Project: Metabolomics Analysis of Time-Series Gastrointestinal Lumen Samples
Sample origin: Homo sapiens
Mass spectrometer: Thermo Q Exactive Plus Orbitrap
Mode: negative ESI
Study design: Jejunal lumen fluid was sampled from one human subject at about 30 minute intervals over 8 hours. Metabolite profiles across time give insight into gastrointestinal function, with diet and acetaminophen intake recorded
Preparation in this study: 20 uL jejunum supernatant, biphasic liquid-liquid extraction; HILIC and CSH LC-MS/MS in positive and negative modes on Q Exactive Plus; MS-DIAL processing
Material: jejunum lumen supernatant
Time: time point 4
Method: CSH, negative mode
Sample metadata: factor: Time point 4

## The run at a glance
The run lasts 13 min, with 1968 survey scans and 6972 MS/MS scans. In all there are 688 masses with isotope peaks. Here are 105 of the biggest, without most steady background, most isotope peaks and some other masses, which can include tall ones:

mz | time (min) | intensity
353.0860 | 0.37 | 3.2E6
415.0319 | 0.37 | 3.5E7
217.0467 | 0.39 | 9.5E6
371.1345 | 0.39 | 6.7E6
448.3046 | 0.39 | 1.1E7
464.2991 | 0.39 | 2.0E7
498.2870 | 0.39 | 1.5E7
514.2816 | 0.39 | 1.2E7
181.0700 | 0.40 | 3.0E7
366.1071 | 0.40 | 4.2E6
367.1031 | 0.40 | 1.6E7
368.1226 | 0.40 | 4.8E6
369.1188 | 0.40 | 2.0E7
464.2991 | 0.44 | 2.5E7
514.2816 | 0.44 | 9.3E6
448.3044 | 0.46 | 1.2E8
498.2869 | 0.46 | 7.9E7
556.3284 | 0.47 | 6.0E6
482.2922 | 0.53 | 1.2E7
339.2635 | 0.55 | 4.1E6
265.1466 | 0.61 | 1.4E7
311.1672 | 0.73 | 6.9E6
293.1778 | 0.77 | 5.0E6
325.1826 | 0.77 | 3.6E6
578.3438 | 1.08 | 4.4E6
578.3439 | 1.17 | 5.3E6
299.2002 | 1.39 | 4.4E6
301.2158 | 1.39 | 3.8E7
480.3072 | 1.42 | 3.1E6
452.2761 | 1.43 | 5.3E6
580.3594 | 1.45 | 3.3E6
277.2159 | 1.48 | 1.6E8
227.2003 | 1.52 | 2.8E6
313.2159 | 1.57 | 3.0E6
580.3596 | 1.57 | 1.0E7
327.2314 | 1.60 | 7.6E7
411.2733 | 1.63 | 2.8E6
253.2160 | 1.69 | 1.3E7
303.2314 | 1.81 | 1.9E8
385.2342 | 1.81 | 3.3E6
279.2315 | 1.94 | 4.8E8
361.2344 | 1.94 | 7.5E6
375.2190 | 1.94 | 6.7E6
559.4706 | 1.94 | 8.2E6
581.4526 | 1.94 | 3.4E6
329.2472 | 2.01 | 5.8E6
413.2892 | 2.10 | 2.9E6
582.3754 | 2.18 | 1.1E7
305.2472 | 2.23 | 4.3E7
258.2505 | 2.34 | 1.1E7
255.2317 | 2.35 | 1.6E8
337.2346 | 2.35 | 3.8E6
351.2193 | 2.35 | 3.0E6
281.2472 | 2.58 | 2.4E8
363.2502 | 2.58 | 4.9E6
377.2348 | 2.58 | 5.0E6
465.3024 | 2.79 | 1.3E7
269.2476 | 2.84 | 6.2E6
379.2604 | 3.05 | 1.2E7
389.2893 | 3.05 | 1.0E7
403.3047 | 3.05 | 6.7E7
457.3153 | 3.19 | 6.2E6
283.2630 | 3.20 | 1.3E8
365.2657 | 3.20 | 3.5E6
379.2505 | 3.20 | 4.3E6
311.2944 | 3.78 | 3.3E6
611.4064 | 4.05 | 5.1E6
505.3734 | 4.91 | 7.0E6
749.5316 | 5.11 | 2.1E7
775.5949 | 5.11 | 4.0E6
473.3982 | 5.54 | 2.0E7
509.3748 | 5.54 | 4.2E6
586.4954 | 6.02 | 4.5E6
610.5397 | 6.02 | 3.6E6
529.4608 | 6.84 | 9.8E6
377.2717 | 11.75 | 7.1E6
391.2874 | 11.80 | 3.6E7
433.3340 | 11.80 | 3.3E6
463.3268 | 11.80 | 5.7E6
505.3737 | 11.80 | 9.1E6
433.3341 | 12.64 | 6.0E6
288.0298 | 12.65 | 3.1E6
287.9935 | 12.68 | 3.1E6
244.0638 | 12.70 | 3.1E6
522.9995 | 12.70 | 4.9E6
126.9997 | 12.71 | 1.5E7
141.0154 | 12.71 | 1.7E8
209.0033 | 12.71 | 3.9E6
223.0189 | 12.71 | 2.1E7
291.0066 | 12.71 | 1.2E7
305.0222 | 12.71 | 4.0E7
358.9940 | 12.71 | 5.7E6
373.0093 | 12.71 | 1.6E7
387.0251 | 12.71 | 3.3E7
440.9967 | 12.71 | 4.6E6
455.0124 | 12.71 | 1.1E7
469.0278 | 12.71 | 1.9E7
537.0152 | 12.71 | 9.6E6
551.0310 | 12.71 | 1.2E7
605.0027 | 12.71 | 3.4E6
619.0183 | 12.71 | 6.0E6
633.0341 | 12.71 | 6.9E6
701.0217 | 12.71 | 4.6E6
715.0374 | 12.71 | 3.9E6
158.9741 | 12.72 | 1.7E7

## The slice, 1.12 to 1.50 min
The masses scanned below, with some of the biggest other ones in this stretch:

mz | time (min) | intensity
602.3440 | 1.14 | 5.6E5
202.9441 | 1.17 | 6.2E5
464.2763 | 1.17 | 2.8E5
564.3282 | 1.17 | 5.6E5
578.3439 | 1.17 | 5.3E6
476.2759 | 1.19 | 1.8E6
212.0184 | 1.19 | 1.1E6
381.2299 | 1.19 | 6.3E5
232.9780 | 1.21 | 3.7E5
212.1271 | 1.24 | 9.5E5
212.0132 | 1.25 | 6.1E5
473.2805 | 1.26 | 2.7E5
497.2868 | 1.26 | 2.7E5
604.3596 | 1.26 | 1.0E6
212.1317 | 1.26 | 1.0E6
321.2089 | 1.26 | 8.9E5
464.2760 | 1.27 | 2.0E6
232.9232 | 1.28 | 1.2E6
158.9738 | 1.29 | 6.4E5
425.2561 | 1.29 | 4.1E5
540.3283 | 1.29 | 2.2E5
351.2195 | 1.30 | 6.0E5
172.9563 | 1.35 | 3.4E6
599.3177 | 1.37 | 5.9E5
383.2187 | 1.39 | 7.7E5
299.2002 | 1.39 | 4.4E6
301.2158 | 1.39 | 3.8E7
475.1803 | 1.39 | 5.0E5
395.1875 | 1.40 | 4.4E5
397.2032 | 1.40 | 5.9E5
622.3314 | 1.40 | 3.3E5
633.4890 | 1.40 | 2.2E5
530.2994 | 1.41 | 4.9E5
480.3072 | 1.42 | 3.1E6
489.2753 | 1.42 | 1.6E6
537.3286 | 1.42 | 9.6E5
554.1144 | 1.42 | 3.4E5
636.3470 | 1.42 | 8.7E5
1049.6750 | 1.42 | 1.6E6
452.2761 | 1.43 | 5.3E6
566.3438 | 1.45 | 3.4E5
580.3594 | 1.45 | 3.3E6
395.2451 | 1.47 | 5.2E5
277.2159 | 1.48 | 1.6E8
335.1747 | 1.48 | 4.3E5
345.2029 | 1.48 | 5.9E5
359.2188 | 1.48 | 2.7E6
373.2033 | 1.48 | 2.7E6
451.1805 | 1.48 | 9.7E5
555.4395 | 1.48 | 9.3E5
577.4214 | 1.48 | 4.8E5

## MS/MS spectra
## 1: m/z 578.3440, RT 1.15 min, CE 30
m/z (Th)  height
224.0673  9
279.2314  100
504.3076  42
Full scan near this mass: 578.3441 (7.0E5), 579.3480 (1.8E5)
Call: Assigned ions: 504.3076 C25H47NO7P-, 279.2314 C18H31O2-, 224.0673 C7H15NO5P-. Likely the lipid LPC 18:2 (C26H50NO7P, [M+CH3COO]-). Confidence 0.74.

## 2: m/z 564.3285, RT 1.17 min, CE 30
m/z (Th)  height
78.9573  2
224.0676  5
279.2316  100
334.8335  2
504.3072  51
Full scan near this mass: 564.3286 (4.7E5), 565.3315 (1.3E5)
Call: Comes out with scan 1, and together they fit one molecule, C26H50NO7P, as [M+CH3COO]- there and [M+HCOO]- here. Fragments are those of a lysophosphatidylcholine. Mass fits LPC 18:2, C26H50NO7P, as [M+HCOO]-.

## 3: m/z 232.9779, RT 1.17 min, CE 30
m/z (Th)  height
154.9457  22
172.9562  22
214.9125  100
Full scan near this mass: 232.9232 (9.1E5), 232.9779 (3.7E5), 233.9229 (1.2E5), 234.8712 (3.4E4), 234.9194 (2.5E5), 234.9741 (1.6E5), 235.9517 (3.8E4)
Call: Likely inorganic or metal-containing ion. Confidence 0.80. The spectrum may be mixed.

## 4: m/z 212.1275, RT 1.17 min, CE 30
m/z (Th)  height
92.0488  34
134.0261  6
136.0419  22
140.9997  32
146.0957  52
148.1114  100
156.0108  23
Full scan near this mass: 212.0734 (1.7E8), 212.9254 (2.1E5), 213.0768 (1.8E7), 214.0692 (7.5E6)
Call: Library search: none. No formula scored well. Losses from the precursor: CH2O2 + H2O to 148.1114. The spectrum may be mixed.

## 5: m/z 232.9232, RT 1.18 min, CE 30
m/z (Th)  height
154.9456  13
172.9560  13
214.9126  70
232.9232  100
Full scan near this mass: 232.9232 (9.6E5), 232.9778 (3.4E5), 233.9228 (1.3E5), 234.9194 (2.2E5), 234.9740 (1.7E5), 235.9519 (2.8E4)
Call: Likely inorganic or metal-containing ion. Confidence 0.80.

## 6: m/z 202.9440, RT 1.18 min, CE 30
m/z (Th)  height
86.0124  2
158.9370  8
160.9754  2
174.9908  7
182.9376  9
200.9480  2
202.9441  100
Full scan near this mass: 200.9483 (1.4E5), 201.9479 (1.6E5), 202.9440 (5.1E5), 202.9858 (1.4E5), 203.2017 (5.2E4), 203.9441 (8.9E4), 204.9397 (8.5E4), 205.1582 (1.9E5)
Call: Likely inorganic or metal-containing ion. Confidence 0.80.

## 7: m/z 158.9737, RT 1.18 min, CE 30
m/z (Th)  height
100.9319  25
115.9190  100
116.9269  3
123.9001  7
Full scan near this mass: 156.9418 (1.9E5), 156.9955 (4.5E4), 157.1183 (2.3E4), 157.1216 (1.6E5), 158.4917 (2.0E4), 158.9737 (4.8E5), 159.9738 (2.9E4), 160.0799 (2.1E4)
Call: Likely inorganic or metal-containing ion. Confidence 0.80.

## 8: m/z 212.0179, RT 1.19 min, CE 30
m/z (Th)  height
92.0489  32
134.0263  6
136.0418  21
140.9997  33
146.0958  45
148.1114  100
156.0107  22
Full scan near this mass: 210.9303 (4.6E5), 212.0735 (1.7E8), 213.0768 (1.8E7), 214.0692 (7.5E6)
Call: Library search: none. No formula scored well. The spectrum may be mixed.

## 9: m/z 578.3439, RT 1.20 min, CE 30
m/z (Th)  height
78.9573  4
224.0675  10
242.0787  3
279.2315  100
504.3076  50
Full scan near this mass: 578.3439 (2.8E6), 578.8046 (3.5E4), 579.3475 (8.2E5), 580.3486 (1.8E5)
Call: Fragments: 504.3076 C25H47NO7P-, 279.2315 C18H31O2-, 224.0675 C7H15NO5P-. Likely the lipid LPC 18:2 (C26H50NO7P, [M+CH3COO]-). Confidence 0.86.

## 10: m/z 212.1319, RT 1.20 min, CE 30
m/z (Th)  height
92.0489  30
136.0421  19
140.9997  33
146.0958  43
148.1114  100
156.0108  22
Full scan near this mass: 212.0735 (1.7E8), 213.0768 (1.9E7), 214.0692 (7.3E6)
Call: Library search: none. No formula scored well. The spectrum may be mixed.

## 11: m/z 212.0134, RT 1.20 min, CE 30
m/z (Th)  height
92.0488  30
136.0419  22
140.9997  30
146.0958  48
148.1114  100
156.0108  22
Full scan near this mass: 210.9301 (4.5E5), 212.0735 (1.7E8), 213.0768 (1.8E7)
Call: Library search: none. No formula scored well. The spectrum may be mixed.

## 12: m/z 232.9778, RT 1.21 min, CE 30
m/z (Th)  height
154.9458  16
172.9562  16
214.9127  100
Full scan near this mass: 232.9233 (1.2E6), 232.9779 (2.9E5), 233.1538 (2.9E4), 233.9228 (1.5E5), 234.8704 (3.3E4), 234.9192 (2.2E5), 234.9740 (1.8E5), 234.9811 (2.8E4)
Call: Likely inorganic or metal-containing ion. Confidence 0.80. The spectrum may be mixed.

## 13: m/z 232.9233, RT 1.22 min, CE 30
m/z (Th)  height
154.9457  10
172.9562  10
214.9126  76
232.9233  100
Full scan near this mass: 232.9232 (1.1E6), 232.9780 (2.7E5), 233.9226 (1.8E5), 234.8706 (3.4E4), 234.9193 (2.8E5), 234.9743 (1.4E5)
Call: Likely inorganic or metal-containing ion. Confidence 0.80.

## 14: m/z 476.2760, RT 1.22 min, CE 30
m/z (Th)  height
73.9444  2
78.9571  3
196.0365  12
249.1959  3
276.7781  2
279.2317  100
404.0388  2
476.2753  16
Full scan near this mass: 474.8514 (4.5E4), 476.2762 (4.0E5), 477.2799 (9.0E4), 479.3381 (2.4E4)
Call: Assigned ions: 279.2317 C18H31O2-, 196.0365 C5H11NO5P-. Lipid: LPE 18:2 (C23H44NO7P, [M-H]-).

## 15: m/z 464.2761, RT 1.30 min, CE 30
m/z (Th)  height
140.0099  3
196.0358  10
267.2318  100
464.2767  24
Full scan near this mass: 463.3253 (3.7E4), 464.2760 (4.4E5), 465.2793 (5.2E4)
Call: [M-H]- of LPE 17:1, C22H44NO7P (rule-based lipid annotation).

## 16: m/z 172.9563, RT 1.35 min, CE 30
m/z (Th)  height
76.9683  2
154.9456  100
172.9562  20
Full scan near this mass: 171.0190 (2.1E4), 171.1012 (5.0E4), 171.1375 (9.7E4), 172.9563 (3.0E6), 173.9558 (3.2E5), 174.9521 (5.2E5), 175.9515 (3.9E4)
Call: Composition C7H3Cl2O-; not identified further. Possibly formed in the source. Confidence 0.96.

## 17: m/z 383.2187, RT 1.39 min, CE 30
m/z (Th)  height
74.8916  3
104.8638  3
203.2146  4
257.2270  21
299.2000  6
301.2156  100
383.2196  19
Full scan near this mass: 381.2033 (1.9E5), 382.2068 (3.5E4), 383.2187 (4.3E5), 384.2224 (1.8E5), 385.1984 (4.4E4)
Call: Ion formula probably C24H31O4-. A better scan would help confirm this. Confidence 0.67.

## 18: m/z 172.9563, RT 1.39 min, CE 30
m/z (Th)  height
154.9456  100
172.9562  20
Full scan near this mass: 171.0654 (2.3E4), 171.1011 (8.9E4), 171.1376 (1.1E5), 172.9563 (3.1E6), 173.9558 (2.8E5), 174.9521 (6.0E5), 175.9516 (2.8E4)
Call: Composition C7H3Cl2O-; not identified further. Possibly formed in the source. Confidence 0.96.

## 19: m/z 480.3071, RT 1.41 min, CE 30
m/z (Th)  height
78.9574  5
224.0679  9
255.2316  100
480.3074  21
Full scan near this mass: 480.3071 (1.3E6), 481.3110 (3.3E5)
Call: Ion C23H47NO7P-, likely [M-H]- of C23H48NO7P; structure open. Confidence 0.99.

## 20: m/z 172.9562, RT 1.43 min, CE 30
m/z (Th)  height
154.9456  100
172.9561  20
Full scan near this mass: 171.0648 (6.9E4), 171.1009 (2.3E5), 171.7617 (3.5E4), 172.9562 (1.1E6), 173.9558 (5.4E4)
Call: Composition C7H3Cl2O-; not identified further. Possibly formed in the source. Confidence 0.96.

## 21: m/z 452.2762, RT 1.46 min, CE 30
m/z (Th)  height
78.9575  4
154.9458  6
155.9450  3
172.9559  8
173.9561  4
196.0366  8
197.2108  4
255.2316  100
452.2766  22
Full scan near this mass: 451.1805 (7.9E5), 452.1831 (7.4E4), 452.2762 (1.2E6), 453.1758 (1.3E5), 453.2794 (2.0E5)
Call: [M-H]- of LPE 16:0, C21H44NO7P (rule-based lipid annotation).

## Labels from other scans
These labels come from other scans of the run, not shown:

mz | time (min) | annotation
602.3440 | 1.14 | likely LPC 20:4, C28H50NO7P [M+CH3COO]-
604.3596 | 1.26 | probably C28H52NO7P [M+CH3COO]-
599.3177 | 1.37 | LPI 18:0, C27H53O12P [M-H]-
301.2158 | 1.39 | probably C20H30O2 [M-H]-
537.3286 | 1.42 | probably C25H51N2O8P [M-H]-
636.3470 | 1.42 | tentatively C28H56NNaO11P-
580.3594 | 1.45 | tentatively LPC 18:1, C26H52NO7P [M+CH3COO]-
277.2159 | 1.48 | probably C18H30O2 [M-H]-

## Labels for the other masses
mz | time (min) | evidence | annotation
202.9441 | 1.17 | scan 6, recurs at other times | probably an inorganic or metal-containing ion (perhaps background, or a peak's tail)
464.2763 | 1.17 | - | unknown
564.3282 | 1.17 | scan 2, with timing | probably [M+HCOO]- of the molecule that gives 578.3439 (likely LPC 18:2)
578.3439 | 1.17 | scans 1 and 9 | likely LPC 18:2, C26H50NO7P [M+CH3COO]-
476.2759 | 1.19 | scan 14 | LPE 18:2, C23H44NO7P [M-H]-
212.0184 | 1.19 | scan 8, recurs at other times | unknown (perhaps background, or a peak's tail)
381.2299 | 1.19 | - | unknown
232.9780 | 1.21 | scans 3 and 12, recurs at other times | probably an inorganic or metal-containing ion (perhaps background, or a peak's tail)
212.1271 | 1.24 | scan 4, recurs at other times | unknown (perhaps background, or a peak's tail)
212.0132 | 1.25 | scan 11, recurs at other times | unknown (perhaps background, or a peak's tail)
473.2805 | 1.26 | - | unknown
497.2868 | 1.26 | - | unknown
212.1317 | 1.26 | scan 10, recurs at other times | unknown (perhaps background, or a peak's tail)
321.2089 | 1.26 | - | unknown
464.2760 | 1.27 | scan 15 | LPE 17:1, C22H44NO7P [M-H]-
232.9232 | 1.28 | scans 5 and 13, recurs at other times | probably an inorganic or metal-containing ion (perhaps background, or a peak's tail)
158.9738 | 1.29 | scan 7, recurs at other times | probably an inorganic or metal-containing ion (perhaps background, or a peak's tail)
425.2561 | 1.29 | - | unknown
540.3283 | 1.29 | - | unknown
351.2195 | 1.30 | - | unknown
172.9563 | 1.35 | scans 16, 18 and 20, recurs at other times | probably C7H3Cl2O- (perhaps background, or a peak's tail)
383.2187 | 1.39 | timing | probably [M-H+CH3COONa]- of the molecule that gives 301.2158 (C20H30O2)
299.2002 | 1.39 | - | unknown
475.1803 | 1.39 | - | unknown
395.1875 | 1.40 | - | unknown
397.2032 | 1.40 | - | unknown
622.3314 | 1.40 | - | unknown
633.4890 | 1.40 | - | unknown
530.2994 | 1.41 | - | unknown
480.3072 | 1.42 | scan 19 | probably C23H48NO7P [M-H]-
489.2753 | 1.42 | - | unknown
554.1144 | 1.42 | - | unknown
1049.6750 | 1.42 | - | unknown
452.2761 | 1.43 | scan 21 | LPE 16:0, C21H44NO7P [M-H]-
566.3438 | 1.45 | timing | probably [M+HCOO]- of the molecule that gives 580.3594 (tentatively LPC 18:1)
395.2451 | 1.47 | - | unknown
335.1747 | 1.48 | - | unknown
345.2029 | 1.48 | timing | probably [M-H+HCOONa]- of the molecule that gives 277.2159 (C18H30O2)
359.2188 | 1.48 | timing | probably [M-H+CH3COONa]- of the molecule that gives 277.2159 (C18H30O2)
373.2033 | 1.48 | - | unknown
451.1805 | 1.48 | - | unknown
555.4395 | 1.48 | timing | probably [2M-H]- of the molecule that gives 277.2159 (C18H30O2)
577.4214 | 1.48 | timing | probably [2M+Na-2H]- of the molecule that gives 277.2159 (C18H30O2)

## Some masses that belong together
- At 1.17 min, 2 masses probably come from one molecule, likely LPC 18:2 (C26H50NO7P): 578.3439 [M+CH3COO]- and 564.3282 [M+HCOO]-.
- At 1.39 min, 2 masses probably come from one molecule, C20H30O2: 301.2158 [M-H]- and 383.2187 [M-H+CH3COONa]-.
- At 1.45 min, 2 masses probably come from one molecule, tentatively LPC 18:1 (C26H52NO7P): 580.3594 [M+CH3COO]- and 566.3438 [M+HCOO]-.
- At 1.48 min, 5 masses probably come from one molecule, C18H30O2: 277.2159 [M-H]-, 345.2029 [M-H+HCOONa]-, 359.2188 [M-H+CH3COONa]-, 555.4395 [2M-H]- and 577.4214 [2M+Na-2H]-.